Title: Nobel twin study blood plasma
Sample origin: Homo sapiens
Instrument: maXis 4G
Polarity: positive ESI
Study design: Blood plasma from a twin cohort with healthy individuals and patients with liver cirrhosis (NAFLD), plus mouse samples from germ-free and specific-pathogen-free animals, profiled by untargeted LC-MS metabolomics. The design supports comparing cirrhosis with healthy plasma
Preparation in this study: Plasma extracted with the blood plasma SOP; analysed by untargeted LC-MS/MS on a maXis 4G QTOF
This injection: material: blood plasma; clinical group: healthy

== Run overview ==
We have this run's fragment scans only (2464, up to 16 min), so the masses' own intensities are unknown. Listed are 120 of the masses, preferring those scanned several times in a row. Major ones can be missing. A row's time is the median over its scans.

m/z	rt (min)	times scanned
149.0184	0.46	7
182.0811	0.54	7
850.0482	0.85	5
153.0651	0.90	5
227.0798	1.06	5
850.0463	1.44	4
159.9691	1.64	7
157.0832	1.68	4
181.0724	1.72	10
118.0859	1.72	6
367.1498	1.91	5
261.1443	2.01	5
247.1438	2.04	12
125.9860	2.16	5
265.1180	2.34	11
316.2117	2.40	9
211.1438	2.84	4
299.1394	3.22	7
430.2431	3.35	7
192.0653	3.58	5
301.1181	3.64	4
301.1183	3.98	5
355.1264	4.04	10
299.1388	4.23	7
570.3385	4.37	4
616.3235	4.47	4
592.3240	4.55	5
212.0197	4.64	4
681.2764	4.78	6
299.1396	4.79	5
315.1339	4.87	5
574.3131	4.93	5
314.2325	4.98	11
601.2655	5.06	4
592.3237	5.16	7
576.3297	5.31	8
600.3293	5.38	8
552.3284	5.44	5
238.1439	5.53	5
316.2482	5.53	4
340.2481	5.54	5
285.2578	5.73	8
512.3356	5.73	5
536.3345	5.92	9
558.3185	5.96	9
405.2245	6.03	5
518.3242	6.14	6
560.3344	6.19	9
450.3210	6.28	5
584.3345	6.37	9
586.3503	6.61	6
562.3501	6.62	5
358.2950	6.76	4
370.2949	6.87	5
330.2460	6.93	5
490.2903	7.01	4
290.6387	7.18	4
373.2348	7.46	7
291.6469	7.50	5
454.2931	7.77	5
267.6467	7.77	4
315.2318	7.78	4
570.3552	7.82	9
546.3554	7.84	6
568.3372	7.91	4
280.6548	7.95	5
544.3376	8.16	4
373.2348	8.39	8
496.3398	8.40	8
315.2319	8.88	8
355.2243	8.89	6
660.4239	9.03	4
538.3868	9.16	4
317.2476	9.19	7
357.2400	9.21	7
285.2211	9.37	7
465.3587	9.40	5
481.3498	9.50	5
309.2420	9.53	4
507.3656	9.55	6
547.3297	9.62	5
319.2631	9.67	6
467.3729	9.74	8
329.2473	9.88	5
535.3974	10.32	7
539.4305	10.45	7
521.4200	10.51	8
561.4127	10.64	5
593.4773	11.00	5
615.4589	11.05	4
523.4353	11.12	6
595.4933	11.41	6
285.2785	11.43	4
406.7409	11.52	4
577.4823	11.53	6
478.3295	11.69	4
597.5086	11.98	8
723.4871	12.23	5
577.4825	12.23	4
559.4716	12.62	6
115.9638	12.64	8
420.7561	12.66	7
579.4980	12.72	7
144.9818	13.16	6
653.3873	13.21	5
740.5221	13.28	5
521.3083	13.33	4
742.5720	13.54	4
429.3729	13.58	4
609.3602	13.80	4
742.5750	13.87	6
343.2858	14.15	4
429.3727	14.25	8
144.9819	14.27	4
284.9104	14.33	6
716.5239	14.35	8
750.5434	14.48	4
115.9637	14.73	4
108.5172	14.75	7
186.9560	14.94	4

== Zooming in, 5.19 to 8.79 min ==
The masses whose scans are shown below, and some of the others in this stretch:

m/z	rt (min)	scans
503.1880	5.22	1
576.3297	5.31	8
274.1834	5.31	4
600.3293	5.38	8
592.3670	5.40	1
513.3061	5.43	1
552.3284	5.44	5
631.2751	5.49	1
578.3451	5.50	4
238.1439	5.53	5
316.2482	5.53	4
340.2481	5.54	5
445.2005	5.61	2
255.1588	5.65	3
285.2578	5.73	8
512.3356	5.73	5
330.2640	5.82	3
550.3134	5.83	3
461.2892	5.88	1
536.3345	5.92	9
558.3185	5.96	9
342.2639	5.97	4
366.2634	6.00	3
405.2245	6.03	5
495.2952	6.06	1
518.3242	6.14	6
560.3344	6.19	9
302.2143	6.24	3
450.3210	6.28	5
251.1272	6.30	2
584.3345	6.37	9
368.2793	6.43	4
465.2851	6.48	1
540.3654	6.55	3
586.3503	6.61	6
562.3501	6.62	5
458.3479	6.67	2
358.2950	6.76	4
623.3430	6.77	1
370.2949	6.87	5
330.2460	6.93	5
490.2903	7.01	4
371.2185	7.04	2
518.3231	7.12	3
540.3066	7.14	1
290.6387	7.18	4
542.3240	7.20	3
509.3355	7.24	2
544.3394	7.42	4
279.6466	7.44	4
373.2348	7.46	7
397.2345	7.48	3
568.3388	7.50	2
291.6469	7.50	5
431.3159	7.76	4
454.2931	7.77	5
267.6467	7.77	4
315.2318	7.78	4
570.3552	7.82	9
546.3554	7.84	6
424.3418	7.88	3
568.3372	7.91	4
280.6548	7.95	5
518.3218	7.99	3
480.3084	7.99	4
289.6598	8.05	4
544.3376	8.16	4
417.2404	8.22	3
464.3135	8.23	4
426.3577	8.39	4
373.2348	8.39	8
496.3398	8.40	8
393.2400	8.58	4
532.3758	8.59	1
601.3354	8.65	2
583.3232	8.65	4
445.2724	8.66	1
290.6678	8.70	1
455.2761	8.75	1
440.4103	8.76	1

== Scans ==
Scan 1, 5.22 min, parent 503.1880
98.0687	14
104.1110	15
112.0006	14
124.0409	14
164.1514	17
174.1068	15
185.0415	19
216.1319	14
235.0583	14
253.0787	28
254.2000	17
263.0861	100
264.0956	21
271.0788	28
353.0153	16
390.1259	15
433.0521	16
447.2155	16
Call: Tentative composition C24H32NaO10+. This scan alone may not settle the call.

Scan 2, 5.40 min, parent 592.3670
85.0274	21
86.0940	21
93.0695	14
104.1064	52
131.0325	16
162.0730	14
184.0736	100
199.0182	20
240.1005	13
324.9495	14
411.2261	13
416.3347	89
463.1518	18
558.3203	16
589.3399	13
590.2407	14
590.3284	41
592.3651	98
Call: Losses from the precursor: C6H8O6 to 416.3347. Fragments with one fitting formula: 104.1064 C5H14NO+, 93.0695 C7H9+. Formula: undetermined. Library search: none.

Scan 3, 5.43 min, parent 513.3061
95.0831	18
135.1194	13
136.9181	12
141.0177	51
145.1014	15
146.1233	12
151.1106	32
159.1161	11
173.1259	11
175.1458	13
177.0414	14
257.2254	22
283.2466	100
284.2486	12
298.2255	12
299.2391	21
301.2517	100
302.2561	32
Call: Tentative composition C27H45O9+.

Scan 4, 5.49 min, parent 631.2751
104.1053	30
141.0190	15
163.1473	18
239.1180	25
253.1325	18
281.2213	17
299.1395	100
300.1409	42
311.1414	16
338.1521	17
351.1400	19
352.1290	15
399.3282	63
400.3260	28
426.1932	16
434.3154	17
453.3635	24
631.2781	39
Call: Fragments with one fitting formula: 163.1473 C12H19+. Formula: undetermined. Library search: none.

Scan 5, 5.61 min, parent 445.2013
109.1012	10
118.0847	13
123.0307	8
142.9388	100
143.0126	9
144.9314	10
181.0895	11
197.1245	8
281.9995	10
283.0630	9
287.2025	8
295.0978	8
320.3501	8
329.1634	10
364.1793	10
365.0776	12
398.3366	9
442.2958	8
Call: Fragments with one fitting formula: 109.1012 C8H13+. Formula: undetermined. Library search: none.

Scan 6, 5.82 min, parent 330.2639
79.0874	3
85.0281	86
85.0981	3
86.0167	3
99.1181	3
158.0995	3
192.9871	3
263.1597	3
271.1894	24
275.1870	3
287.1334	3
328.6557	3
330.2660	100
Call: acylcarnitine; CAR 11:0; C18H35NO4; [M+H]+. Branching and the place of the chain on the backbone are not determined.
Peak assignments: 330.2660: C18H36NO4+ precursor | 271.1894: C15H27O4+ (loss of C3H9N) | 85.0281: C4H5O2+

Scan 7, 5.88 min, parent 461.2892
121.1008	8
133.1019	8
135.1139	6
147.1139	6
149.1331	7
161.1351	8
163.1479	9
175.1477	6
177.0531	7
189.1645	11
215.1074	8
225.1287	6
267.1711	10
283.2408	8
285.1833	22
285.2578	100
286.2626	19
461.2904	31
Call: Ion formula C27H41O6+; adduct and structure open.

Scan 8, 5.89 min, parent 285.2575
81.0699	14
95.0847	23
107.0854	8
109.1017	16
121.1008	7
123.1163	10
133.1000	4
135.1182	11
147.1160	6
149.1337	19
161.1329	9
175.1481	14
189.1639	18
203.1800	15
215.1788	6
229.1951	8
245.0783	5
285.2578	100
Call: Ion formula C21H33+; adduct and structure open.
Peak assignments: 285.2578: C21H33+ precursor | 229.1951: C17H25+ (loss of C4H8) | 215.1788: C16H23+ (loss of C5H10) | 189.1639: C14H21+ (loss of C7H12) | 175.1481: C13H19+ | 147.1160: C11H15+ | 133.1000: C10H13+ | 123.1163: C9H15+ | 121.1008: C9H13+ | 109.1017: C8H13+ | 107.0854: C8H11+ | 95.0847: C7H11+ | 81.0699: C6H9+

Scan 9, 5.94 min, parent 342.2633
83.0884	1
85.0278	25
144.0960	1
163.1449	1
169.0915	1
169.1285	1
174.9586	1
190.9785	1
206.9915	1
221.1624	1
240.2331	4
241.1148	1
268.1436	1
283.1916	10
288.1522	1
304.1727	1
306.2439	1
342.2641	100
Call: Ion formula C19H36NO4+; adduct and structure open. Class: Fatty Acyls.
Peak assignments: 342.2641: C19H36NO4+ precursor | 85.0278: C4H5O2+

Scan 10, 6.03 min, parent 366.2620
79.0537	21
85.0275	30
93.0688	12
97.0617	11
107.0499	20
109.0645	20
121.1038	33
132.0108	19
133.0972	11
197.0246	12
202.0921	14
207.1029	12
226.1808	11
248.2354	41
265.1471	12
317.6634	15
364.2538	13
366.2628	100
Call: Fragments with one fitting formula: 133.0972 C5H13N2O2+, 109.0645 C7H9O+, 79.0537 C6H7+. Formula: undetermined. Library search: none.

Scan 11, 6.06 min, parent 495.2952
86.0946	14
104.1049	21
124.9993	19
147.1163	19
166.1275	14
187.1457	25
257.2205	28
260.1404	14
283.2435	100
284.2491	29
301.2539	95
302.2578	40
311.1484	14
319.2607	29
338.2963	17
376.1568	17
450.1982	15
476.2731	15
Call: Fragments with one fitting formula: 147.1163 C11H15+. Formula: undetermined. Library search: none.

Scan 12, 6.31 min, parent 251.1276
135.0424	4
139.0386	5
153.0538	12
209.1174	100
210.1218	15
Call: Ion formula C14H19O4+; adduct and structure open.
Peak assignments: 209.1174: C12H17O3+ (loss of C2H2O) | 153.0538: C8H9O3+ (loss of C6H10O) | 139.0386: C7H7O3+
Candidates, with the chance of each: CCCCCc1oc(CCC(=O)O)c(C(=O)O)c1C as [M+H-H2O]+ (0.12) | (7-methoxy-2,2-dimethyl-3,4-dihydrochromen-6-yl) acetate, COc1cc2c(cc1OC(C)=O)CCC(C)(C)O2 as [M+H]+ (0.10) | not listed (0.78)

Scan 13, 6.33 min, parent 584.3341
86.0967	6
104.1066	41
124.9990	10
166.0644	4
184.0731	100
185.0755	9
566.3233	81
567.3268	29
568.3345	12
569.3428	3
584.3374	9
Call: Ion C30H51NO8P+, likely [M+H]+ of C30H50NO8P; structure open. Class: Glycerophospholipids.
Peak assignments: 584.3374: C30H51NO8P+ precursor | 566.3233: C30H49NO7P+ (loss of H2O) | 124.9990: C2H6O4P+ | 104.1066: C5H14NO+ | 86.0967: C5H12N+

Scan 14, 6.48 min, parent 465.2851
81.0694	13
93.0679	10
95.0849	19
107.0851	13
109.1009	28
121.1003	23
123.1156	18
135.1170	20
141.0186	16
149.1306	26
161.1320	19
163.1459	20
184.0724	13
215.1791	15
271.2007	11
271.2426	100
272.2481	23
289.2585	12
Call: Ion formula C26H41O7+; adduct and structure open. This scan alone may not settle the call.
Peak assignments: 215.1791: C16H23+ | 161.1320: C12H17+ | 141.0186: C6H5O4+ | 135.1170: C10H15+ | 123.1156: C9H15+ | 121.1003: C9H13+ | 109.1009: C8H13+ | 107.0851: C8H11+ | 95.0849: C7H11+ | 81.0694: C6H9+

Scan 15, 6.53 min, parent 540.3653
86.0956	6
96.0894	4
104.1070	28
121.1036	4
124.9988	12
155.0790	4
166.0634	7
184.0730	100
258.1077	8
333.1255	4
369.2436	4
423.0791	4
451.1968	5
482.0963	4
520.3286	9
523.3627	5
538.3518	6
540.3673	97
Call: Ion formula C26H55NO8P+; adduct and structure open. Class: Glycerophospholipids.
Peak assignments: 540.3673: C26H55NO8P+ precursor | 124.9988: C2H6O4P+ | 104.1070: C5H14NO+ | 86.0956: C5H12N+

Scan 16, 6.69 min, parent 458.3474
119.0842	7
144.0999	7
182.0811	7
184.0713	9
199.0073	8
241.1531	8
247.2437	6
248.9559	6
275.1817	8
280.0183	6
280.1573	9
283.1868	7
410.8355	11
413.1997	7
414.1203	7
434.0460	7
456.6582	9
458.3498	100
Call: Level 3: CAR 18:1;O2 | C25H47NO6 | [M+H]+.
Peak assignments: 458.3498: C25H48NO6+ precursor | 182.0811: C9H12NO3+ | 119.0842: C9H11+

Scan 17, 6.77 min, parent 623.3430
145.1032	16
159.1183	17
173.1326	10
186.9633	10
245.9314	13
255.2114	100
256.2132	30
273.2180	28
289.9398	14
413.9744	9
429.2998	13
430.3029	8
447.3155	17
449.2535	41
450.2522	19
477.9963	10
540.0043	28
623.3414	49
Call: Ion formula C33H51O11+; adduct and structure open. This scan alone may not settle the call.

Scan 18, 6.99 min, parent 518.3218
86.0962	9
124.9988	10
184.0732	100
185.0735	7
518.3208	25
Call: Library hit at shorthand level: LPC 18:3 | C26H48NO7P | [M+H]+. Compound class: lysophosphatidylcholine.
Peak assignments: 518.3208: C26H49NO7P+ precursor | 124.9988: C2H6O4P+

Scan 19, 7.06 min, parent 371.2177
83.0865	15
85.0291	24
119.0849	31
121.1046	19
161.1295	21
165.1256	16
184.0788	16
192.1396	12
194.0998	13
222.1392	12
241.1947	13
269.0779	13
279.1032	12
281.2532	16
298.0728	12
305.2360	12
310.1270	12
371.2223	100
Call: Fragments with one fitting formula: 119.0849 C9H11+. Formula: undetermined. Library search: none.

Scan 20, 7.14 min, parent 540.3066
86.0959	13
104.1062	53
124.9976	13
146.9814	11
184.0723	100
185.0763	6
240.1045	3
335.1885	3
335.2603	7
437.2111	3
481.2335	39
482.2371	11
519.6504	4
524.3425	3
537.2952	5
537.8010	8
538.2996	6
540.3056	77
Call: Elutes with scan 18, and the two masses fit one molecule, C26H48NO7P, as [M+H]+ there and [M+Na]+ here. That would make the ion C26H48NNaO7P+.
Peak assignments: 146.9814: C2H5NaO4P+ | 104.1062: C5H14NO+ | 86.0959: C5H12N+

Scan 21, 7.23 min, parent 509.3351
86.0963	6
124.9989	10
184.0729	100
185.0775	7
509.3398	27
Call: Ion formula C24H50N2O7P+; adduct and structure open.
Peak assignments: 124.9989: C2H6O4P+ | 86.0963: C5H12N+
Candidates for C24H49N2O7P [M+H]+, with the chance of each: CCCCCCCCCCCCCCCC(=O)NC(COP(=O)([O-])OCC[N+](C)(C)C)C(=O)O (0.14) | not listed (0.86)

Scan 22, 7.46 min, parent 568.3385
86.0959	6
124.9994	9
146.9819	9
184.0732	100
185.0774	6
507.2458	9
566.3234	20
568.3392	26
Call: Ion formula C30H51NO7P+; adduct and structure open. Class: Glycerophospholipids.
Peak assignments: 568.3392: C30H51NO7P+ precursor | 124.9994: C2H6O4P+ | 86.0959: C5H12N+

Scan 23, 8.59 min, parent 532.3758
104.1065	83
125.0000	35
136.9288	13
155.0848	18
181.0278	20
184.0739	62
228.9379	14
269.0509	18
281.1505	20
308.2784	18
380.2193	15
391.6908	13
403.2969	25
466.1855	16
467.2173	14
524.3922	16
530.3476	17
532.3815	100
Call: Fragments with one fitting formula: 155.0848 C12H11+, 104.1065 C5H14NO+. Formula: undetermined. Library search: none.

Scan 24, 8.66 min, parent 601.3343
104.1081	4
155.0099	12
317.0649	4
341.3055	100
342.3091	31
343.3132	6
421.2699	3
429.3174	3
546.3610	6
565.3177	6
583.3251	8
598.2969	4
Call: Ion formula C27H54O12P+; adduct and structure open.

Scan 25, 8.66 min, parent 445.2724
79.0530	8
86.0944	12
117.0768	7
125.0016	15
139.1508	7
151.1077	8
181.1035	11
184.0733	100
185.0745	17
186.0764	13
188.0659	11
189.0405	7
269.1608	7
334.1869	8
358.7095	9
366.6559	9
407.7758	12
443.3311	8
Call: Fragments with one fitting formula: 151.1077 C5H15N2O3+. Formula: undetermined. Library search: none.

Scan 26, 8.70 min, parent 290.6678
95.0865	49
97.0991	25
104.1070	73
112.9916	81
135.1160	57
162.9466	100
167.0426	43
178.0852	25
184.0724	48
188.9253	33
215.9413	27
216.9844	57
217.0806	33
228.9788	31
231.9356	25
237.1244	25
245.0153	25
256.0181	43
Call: Formula: undetermined. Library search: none.

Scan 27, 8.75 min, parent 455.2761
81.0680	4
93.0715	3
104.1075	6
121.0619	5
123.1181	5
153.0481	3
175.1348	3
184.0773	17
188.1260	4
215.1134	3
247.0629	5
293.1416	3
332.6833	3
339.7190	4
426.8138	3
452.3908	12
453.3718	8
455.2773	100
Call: Ion formula C26H40NaO5+; adduct and structure open. This ion alone may not settle the call.

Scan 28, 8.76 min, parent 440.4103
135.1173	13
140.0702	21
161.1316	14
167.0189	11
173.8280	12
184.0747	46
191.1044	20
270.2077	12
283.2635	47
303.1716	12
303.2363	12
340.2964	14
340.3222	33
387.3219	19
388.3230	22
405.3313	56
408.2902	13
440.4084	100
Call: Fragments with one fitting formula: 161.1316 C12H17+, 140.0702 C7H10NO2+. Formula: undetermined. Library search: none.

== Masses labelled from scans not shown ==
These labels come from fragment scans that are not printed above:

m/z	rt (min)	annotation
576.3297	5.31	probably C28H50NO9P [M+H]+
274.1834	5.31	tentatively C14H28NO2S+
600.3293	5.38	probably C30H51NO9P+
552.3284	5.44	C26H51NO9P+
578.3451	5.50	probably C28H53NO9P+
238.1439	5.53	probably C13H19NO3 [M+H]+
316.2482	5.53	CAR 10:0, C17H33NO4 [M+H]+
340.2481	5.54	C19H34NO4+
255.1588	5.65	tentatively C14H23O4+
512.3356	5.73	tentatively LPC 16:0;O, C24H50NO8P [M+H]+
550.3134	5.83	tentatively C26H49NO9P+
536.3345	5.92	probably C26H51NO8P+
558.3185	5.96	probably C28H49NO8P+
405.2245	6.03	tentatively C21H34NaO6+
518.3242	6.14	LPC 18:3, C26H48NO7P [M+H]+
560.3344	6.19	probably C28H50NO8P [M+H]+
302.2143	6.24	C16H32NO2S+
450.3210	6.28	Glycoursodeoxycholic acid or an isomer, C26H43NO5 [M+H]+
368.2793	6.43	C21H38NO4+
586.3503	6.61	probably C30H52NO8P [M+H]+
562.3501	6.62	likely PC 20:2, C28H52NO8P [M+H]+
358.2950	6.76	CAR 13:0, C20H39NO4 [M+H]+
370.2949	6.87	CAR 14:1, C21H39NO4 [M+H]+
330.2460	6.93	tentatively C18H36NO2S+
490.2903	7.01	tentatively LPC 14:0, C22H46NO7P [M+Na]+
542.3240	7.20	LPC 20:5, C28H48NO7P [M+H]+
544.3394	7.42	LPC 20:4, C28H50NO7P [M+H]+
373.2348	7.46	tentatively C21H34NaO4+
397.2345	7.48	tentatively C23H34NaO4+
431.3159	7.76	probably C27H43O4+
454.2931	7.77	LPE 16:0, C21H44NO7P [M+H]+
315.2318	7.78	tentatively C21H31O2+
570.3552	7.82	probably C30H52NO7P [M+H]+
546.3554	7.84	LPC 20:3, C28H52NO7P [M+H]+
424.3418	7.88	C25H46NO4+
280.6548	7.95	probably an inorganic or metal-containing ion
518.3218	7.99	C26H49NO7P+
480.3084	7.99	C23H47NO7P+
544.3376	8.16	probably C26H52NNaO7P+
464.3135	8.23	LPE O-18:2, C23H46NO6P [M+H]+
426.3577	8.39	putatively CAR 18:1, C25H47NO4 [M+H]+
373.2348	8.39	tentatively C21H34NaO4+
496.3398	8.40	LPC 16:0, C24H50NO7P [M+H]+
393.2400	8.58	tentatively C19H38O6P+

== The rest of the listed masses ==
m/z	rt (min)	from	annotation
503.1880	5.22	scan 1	tentatively C24H32NaO10+
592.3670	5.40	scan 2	unlabelled
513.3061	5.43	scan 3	tentatively C27H45O9+
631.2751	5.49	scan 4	unlabelled
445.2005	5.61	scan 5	unlabelled
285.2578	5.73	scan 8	C21H33+
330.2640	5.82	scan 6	CAR 11:0, C18H35NO4 [M+H]+
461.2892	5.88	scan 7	probably C27H41O6+
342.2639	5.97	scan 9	C19H36NO4+
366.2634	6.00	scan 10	unlabelled
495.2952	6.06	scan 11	unlabelled
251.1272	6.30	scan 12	C14H19O4+
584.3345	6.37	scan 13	probably C30H50NO8P [M+H]+
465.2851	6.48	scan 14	probably C26H41O7+
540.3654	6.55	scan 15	C26H55NO8P+
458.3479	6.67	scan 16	CAR 18:1;O2, C25H47NO6 [M+H]+
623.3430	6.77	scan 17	probably C33H51O11+
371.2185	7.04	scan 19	unlabelled
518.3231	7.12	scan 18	putatively LPC 18:3, C26H48NO7P [M+H]+
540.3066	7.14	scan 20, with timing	probably [M+Na]+ of the molecule that gives 518.3231 (putatively LPC 18:3)
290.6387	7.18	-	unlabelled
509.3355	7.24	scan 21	C24H50N2O7P+
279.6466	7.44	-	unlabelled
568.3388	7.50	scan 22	C30H51NO7P+
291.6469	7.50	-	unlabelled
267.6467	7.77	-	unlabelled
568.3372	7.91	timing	probably [M+Na]+ of the molecule that gives 546.3554 (LPC 20:3)
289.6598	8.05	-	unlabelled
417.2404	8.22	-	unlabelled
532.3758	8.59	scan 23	unlabelled
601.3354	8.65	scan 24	probably C27H54O12P+
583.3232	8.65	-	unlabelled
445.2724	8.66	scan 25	unlabelled
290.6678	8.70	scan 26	unlabelled
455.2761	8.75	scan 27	probably C26H40NaO5+
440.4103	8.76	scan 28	unlabelled

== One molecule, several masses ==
- At 7.12 min, 2 masses probably come from one molecule, putatively LPC 18:3 (C26H48NO7P): 518.3231 [M+H]+ and 540.3066 [M+Na]+.
- At 7.84 min, 2 masses probably come from one molecule, LPC 20:3 (C28H52NO7P): 546.3554 [M+H]+ and 568.3372 [M+Na]+.